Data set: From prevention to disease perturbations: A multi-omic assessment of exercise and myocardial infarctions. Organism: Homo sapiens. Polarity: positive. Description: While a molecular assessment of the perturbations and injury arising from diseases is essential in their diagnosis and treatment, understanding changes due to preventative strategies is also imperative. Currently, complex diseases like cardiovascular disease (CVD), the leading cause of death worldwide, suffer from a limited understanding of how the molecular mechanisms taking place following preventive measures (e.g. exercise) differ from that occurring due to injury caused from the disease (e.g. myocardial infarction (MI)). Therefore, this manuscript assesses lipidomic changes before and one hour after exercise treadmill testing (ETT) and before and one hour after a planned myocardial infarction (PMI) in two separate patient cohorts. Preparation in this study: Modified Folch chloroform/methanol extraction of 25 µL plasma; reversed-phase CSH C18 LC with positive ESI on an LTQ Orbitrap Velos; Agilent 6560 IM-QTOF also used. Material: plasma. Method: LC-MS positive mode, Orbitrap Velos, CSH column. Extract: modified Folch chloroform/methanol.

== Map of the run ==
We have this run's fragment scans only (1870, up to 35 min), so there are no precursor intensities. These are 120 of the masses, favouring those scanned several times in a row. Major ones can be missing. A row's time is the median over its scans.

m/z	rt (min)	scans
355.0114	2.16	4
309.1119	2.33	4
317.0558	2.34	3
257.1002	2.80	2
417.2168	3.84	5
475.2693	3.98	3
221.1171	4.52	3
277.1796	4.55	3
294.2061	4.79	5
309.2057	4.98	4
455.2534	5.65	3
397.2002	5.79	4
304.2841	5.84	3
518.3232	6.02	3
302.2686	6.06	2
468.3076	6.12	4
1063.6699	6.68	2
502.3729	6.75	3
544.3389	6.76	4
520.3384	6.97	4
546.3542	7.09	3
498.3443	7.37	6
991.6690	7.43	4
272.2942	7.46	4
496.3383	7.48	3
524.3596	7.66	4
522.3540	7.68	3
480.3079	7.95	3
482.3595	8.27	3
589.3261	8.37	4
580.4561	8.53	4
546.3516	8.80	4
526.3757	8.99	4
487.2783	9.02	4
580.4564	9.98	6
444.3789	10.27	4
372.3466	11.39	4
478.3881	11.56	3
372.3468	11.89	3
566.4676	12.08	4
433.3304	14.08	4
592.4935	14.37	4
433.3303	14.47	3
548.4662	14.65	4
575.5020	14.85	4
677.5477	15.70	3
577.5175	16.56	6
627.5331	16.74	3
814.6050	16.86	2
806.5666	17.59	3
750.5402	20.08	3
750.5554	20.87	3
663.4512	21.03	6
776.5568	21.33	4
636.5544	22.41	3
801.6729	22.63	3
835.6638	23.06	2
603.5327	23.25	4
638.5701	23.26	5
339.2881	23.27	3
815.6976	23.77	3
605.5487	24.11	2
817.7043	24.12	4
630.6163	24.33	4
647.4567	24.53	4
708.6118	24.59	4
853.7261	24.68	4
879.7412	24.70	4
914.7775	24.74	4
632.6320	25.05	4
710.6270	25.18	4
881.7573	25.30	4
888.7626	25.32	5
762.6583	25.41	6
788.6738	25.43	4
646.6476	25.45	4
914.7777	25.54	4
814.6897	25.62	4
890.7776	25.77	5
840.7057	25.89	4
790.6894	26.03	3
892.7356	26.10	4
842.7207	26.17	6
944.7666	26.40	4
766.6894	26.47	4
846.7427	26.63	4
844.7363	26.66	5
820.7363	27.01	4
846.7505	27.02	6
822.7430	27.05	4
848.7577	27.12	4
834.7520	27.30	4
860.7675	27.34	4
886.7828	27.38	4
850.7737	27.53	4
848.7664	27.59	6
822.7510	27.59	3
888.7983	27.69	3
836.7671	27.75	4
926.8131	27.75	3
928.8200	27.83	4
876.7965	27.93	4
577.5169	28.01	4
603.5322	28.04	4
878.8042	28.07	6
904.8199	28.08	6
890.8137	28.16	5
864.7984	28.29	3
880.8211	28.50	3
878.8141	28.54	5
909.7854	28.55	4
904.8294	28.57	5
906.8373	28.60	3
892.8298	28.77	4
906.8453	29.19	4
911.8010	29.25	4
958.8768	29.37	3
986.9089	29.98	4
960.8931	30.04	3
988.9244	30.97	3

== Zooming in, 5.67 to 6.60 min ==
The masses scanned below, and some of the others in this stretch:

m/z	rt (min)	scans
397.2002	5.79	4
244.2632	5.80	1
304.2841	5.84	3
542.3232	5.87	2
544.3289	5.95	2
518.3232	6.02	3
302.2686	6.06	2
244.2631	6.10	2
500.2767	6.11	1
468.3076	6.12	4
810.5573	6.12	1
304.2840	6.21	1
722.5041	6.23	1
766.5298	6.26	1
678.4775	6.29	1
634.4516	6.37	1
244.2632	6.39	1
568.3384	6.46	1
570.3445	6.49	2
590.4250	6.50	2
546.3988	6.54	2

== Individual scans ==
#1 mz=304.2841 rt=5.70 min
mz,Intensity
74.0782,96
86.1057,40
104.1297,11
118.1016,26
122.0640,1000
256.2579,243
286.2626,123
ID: Ion formula probably C17H38NO3+. This scan alone may not settle the call. Some main peaks are unassigned, so the spectrum may be mixed.

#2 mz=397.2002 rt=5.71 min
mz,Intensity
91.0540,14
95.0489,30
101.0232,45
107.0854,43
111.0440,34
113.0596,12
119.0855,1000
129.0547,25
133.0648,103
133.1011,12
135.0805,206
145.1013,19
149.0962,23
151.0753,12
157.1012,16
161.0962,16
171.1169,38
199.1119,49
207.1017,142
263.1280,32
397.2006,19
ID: Likely formula C24H28O5 ([M+H]+, ion C24H29O5+). Confidence 0.76.
Fragment ions: 397.2006 = precursor; 207.1017 = C12H15O3+; 199.1119 = C14H15O+; 135.0805 = C9H11O+; 133.0648 = C9H9O+; 119.0855 = C9H11+; 107.0854 = C8H11+; 101.0232 = C4H5O3+

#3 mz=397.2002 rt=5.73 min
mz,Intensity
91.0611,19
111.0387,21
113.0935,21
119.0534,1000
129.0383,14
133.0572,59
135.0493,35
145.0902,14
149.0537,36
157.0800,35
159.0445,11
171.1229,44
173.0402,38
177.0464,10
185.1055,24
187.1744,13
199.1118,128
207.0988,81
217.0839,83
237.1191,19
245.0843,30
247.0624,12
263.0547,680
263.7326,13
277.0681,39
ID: Ion formula C24H29O5+; adduct and structure open. This scan alone may not settle the call. Some main peaks are unassigned, so the spectrum may be mixed.

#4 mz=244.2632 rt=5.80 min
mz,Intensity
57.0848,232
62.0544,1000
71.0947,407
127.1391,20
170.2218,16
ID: Ion formula probably C15H34NO+. Some main peaks are unassigned, so the spectrum may be mixed.

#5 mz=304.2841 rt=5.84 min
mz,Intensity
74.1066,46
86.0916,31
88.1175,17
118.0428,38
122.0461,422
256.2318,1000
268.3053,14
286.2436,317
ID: Ion formula probably C17H38NO3+. This scan alone may not settle the call. Some main peaks are unassigned, so the spectrum may be mixed.

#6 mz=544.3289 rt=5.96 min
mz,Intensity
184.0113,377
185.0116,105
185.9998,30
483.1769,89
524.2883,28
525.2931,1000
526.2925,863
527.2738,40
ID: Ion formula C28H49NO7P+; adduct and structure open. What was isolated is the M+2 isotope of that ion.

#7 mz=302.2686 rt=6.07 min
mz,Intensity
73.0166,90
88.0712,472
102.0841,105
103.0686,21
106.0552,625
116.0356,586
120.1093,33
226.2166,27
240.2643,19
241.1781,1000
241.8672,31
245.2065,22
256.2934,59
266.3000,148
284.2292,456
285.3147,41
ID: Ion formula C17H36NO3+; adduct and structure open. This scan alone may not settle the call.

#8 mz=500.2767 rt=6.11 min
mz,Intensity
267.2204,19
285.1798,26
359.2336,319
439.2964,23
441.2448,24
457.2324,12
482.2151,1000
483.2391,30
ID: Ion formula probably C25H43NO7P+. This scan alone may not settle the call. Some main peaks are unassigned, so the spectrum may be mixed.

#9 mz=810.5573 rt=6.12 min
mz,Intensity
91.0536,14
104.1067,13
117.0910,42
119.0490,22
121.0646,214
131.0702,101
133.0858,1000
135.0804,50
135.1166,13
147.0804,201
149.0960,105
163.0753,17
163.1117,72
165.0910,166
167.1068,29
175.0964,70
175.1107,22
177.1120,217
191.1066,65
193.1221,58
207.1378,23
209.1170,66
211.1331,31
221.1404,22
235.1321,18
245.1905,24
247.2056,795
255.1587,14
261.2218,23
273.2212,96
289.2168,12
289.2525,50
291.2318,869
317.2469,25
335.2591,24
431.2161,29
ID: Tentatively CCCCCCCCCc1ccc(OCCOCCOCCOCCOCCOCCOCCOCCOCCOCCOCCOCCOCCO)cc1 or a related isomer (C41H76O14, [M+NH4]+). Confidence 0.53. Likely class: Phenol ethers.
Fragment ions: 291.2318 = C19H31O2+; 289.2525 = C20H33O+; 273.2212 = C19H29O+; 247.2056 = C17H27O+; 209.1170 = C12H17O3+; 193.1221 = C12H17O2+; 191.1066 = C12H15O2+; 177.1120 = C8H17O4+; 175.0964 = C8H15O4+; 165.0910 = C10H13O2+; 163.1117 = C11H15O+; 149.0960 = C10H13O+; 147.0804 = C10H11O+; 135.0804 = C9H11O+; 133.0858 = C6H13O3+; 131.0702 = C6H11O3+; 121.0646 = C8H9O+; 117.0910 = C6H13O2+
Possible structures for C41H76O14 [M+NH4]+ (probability): CCCCCCCCCc1ccc(OCCOCCOCCOCCOCCOCCOCCOCCOCCOCCOCCOCCOCCO)cc1: 38%; CCC(C)CCC(CC)c1ccc(OCCOCCOCCOCCOCCOCCOCCOCCOCCOCCOCCOCCOCCO)cc1: 6%; CCCCCCC(C)(C)c1ccc(OCCOCCOCCOCCOCCOCCOCCOCCOCCOCCOCCOCCOCCO)cc1: 5%; CCCCCC(C)(CC)c1ccc(OCCOCCOCCOCCOCCOCCOCCOCCOCCOCCOCCOCCOCCO)cc1: 4%; none of these: 47%

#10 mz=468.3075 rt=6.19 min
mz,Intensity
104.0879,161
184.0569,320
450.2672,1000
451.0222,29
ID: Ion formula C22H47NO7P+; adduct and structure open. This scan alone may not settle the call. Some main peaks are unassigned, so the spectrum may be mixed.

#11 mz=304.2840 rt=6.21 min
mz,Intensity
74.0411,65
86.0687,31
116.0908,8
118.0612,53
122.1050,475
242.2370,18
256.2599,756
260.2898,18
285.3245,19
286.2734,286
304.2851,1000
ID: Ion formula probably C17H38NO3+. This scan alone may not settle the call.

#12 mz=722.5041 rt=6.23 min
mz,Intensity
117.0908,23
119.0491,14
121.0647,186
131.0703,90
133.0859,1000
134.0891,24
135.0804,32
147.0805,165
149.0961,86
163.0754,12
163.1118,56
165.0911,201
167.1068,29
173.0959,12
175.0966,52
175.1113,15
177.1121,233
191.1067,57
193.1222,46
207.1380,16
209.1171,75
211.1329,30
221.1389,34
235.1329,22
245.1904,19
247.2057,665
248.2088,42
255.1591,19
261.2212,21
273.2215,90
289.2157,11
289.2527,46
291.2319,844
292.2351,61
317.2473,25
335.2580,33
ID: Tentatively CCCCCCCCCc1ccc(OCCOCCOCCOCCOCCOCCOCCOCCOCCOCCOCCO)cc1 or a related isomer (C37H68O12, [M+NH4]+). Confidence 0.53. Likely class: Phenol ethers.
Fragment ions: 291.2319 = C19H31O2+; 289.2527 = C20H33O+; 273.2215 = C19H29O+; 247.2057 = C17H27O+; 209.1171 = C12H17O3+; 193.1222 = C12H17O2+; 191.1067 = C12H15O2+; 177.1121 = C8H17O4+; 175.0966 = C8H15O4+; 165.0911 = C10H13O2+; 163.1118 = C11H15O+; 149.0961 = C10H13O+; 147.0805 = C10H11O+; 133.0859 = C6H13O3+; 131.0703 = C6H11O3+; 121.0647 = C8H9O+
Possible structures for C37H68O12 [M+NH4]+ (probability): CCCCCCCCCc1ccc(OCCOCCOCCOCCOCCOCCOCCOCCOCCOCCOCCO)cc1: 39%; CCCCCCC(C)(C)c1ccc(OCCOCCOCCOCCOCCOCCOCCOCCOCCOCCOCCO)cc1: 5%; CCC(C)CCC(CC)c1ccc(OCCOCCOCCOCCOCCOCCOCCOCCOCCOCCOCCO)cc1: 5%; CCCCCC(C)(CC)c1ccc(OCCOCCOCCOCCOCCOCCOCCOCCOCCOCCOCCO)cc1: 4%; none of these: 47%

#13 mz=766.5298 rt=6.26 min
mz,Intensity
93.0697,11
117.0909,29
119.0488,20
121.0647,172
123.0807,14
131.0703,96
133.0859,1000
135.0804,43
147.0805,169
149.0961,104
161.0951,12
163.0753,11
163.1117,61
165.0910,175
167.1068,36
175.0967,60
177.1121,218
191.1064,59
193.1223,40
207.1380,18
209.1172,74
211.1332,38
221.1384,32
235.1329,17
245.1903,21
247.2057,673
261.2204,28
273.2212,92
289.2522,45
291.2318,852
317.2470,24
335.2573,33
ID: Tentatively CCCCCCCCCc1ccc(OCCOCCOCCOCCOCCOCCOCCOCCOCCOCCOCCOCCO)cc1 or a related isomer (C39H72O13, [M+NH4]+). Confidence 0.53. Likely class: Phenol ethers.
Fragment ions: 291.2318 = C19H31O2+; 289.2522 = C20H33O+; 273.2212 = C19H29O+; 247.2057 = C17H27O+; 209.1172 = C12H17O3+; 193.1223 = C12H17O2+; 191.1064 = C12H15O2+; 177.1121 = C8H17O4+; 175.0967 = C8H15O4+; 165.0910 = C10H13O2+; 163.1117 = C11H15O+; 149.0961 = C10H13O+; 147.0805 = C10H11O+; 135.0804 = C9H11O+; 133.0859 = C6H13O3+; 131.0703 = C6H11O3+; 121.0647 = C8H9O+
Possible structures for C39H72O13 [M+NH4]+ (probability): CCCCCCCCCc1ccc(OCCOCCOCCOCCOCCOCCOCCOCCOCCOCCOCCOCCO)cc1: 36%; CCC(C)CCC(CC)c1ccc(OCCOCCOCCOCCOCCOCCOCCOCCOCCOCCOCCOCCO)cc1: 4%; CCCCCCC(C)(C)c1ccc(OCCOCCOCCOCCOCCOCCOCCOCCOCCOCCOCCOCCO)cc1: 3%; none of these: 57%

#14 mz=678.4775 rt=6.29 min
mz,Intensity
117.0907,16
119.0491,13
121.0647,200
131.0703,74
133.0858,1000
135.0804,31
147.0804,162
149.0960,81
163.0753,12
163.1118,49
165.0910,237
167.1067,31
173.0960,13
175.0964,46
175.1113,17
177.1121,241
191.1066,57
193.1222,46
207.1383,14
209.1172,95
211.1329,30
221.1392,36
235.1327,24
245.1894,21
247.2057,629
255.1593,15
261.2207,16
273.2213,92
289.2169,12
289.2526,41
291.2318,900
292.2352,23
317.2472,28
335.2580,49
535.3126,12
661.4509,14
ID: Tentatively CCCCCCCCCc1ccc(OCCOCCOCCOCCOCCOCCOCCOCCOCCOCCO)cc1 or a related isomer (C35H64O11, [M+NH4]+). Confidence 0.53. Likely class: Phenol ethers.
Fragment ions: 335.2580 = C21H35O3+; 291.2318 = C19H31O2+; 289.2526 = C20H33O+; 273.2213 = C19H29O+; 247.2057 = C17H27O+; 209.1172 = C12H17O3+; 193.1222 = C12H17O2+; 191.1066 = C12H15O2+; 177.1121 = C8H17O4+; 175.0964 = C8H15O4+; 165.0910 = C10H13O2+; 163.1118 = C11H15O+; 149.0960 = C10H13O+; 147.0804 = C10H11O+; 133.0858 = C6H13O3+; 131.0703 = C6H11O3+; 121.0647 = C8H9O+
Possible structures for C35H64O11 [M+NH4]+ (probability): CCCCCCCCCc1ccc(OCCOCCOCCOCCOCCOCCOCCOCCOCCOCCO)cc1: 34%; CC(C)CC(C)CC(C)c1ccc(OCCOCCOCCOCCOCCOCCOCCOCCOCCOCCO)cc1: 6%; CCC(C)CCC(CC)c1ccc(OCCOCCOCCOCCOCCOCCOCCOCCOCCOCCO)cc1: 6%; CCCCCCC(C)(C)c1ccc(OCCOCCOCCOCCOCCOCCOCCOCCOCCOCCO)cc1: 4%; CC(C)CCCCCCc1ccc(OCCOCCOCCOCCOCCOCCOCCOCCOCCOCCO)cc1: 3%; none of these: 47%

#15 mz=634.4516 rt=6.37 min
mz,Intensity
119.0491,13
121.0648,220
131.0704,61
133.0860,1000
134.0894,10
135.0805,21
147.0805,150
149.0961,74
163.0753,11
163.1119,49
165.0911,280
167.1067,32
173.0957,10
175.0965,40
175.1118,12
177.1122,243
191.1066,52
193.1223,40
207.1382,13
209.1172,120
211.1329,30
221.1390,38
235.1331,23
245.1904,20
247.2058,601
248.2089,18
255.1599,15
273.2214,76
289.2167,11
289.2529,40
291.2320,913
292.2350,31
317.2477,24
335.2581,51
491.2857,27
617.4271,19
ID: Tentatively Nonoxynol-9, CCCCCCCCCc1ccc(OCCOCCOCCOCCOCCOCCOCCOCCOCCO)cc1 (C33H60O10, [M+NH4]+). Confidence 0.53. Likely class: Phenol ethers.
Fragment ions: 335.2581 = C21H35O3+; 291.2320 = C19H31O2+; 289.2529 = C20H33O+; 273.2214 = C19H29O+; 247.2058 = C17H27O+; 209.1172 = C12H17O3+; 191.1066 = C12H15O2+; 177.1122 = C8H17O4+; 165.0911 = C10H13O2+; 163.1119 = C11H15O+; 149.0961 = C10H13O+; 147.0805 = C10H11O+; 133.0860 = C6H13O3+; 131.0704 = C6H11O3+; 121.0648 = C8H9O+
Possible structures for C33H60O10 [M+NH4]+ (probability): Nonoxynol-9, CCCCCCCCCc1ccc(OCCOCCOCCOCCOCCOCCOCCOCCOCCO)cc1: 53%; CCC(C)CCC(CC)c1ccc(OCCOCCOCCOCCOCCOCCOCCOCCOCCO)cc1: 7%; CCC(C)CC(C)(CC)c1ccc(OCCOCCOCCOCCOCCOCCOCCOCCOCCO)cc1: 6%; CCCCCCC(C)(C)c1ccc(OCCOCCOCCOCCOCCOCCOCCOCCOCCO)cc1: 5%; none of these: 29%

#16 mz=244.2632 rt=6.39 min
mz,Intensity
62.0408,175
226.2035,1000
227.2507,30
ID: Ion formula probably C15H34NO+. Some main peaks are unassigned, so the spectrum may be mixed.

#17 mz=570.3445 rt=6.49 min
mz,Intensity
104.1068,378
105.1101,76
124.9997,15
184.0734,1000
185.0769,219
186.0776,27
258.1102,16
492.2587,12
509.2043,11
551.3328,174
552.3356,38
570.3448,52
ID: A weak lead: LPC 22:6, C30H50NO7P, [M+H]+. What was isolated is the M+2 isotope of that ion. Confidence 0.56.

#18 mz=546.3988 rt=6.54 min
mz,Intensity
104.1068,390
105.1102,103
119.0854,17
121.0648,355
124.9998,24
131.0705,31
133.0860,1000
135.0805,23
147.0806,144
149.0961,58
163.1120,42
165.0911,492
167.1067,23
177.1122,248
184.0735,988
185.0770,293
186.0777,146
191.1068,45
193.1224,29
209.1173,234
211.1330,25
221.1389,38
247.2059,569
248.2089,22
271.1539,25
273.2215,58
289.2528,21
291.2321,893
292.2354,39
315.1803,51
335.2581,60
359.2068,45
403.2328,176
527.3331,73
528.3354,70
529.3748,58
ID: Fragments with one fitting formula: 149.0961 C10H13O+, 133.0860 C6H13O3+, 121.0648 C8H9O+, 104.1068 C5H14NO+. Often a marker: 133.0860 (polyethylene glycol unit), 104.1068 (choline); isomers are possible.

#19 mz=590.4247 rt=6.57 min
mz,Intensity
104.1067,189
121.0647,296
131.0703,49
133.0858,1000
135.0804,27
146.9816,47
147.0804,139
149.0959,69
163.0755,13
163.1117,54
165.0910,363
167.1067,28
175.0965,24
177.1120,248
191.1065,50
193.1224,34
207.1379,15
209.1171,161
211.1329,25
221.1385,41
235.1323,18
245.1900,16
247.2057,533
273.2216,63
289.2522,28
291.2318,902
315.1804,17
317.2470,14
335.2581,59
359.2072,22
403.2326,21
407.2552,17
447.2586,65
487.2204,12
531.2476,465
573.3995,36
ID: Tentatively CCCCCCCCCc1ccc(OCCOCCOCCOCCOCCOCCOCCOCCO)cc1 or a related isomer (C31H56O9, [M+NH4]+). Confidence 0.52. Likely class: Phenol ethers.
Fragment ions: 447.2586 = C22H39O9+; 291.2318 = C19H31O2+; 273.2216 = C19H29O+; 247.2057 = C17H27O+; 209.1171 = C12H17O3+; 191.1065 = C12H15O2+; 165.0910 = C10H13O2+; 163.1117 = C11H15O+; 149.0959 = C10H13O+; 147.0804 = C10H11O+; 131.0703 = C6H11O3+; 121.0647 = C8H9O+
Possible structures for C31H56O9 [M+NH4]+ (probability): CCCCCCCCCc1ccc(OCCOCCOCCOCCOCCOCCOCCOCCO)cc1: 40%; CCCCCCC(C)(C)c1ccc(OCCOCCOCCOCCOCCOCCOCCOCCO)cc1: 8%; CCCCC(CCCC)c1ccc(OCCOCCOCCOCCOCCOCCOCCOCCO)cc1: 4%; CCC(C)CCC(CC)c1ccc(OCCOCCOCCOCCOCCOCCOCCOCCO)cc1: 4%; none of these: 44%

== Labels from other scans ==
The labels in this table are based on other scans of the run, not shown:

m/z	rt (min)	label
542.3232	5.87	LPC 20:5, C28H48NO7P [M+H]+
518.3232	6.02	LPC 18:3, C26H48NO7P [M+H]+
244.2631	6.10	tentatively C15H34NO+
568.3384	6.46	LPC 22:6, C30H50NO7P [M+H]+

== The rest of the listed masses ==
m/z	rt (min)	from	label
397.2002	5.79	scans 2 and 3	probably C24H28O5 [M+H]+
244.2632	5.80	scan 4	tentatively C15H34NO+ (the spectrum may be mixed)
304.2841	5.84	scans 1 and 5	tentatively C17H38NO3+ (the spectrum may be mixed)
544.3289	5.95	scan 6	perhaps an isotope peak of C28H49NO7P+
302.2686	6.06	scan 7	probably C17H36NO3+
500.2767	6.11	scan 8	tentatively C25H43NO7P+ (the spectrum may be mixed)
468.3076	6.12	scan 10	probably C22H47NO7P+ (the spectrum may be mixed)
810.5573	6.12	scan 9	tentatively CCCCCCCCCc1ccc(OCCOCCOCCOCCOCCOCCOCCOCCOCCOCCOCCOCCOCCO)cc1 or an isomer, C41H76O14 [M+NH4]+, usually a lab contaminant
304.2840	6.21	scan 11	tentatively C17H38NO3+
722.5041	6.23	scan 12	tentatively CCCCCCCCCc1ccc(OCCOCCOCCOCCOCCOCCOCCOCCOCCOCCOCCO)cc1 or an isomer, C37H68O12 [M+NH4]+, usually a lab contaminant
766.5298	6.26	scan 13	tentatively CCCCCCCCCc1ccc(OCCOCCOCCOCCOCCOCCOCCOCCOCCOCCOCCOCCO)cc1 or an isomer, C39H72O13 [M+NH4]+, usually a lab contaminant
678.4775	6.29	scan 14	tentatively CCCCCCCCCc1ccc(OCCOCCOCCOCCOCCOCCOCCOCCOCCOCCO)cc1 or an isomer, C35H64O11 [M+NH4]+, usually a lab contaminant
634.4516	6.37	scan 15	tentatively Nonoxynol-9, C33H60O10 [M+NH4]+, usually a lab contaminant
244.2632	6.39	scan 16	tentatively C15H34NO+ (the spectrum may be mixed)
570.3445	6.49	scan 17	perhaps an isotope peak of C30H51NO7P+
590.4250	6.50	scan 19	tentatively CCCCCCCCCc1ccc(OCCOCCOCCOCCOCCOCCOCCOCCO)cc1 or an isomer, C31H56O9 [M+NH4]+, usually a lab contaminant
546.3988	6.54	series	likely a PEG-type polymer or detergent, one of a series with steps of C2H4O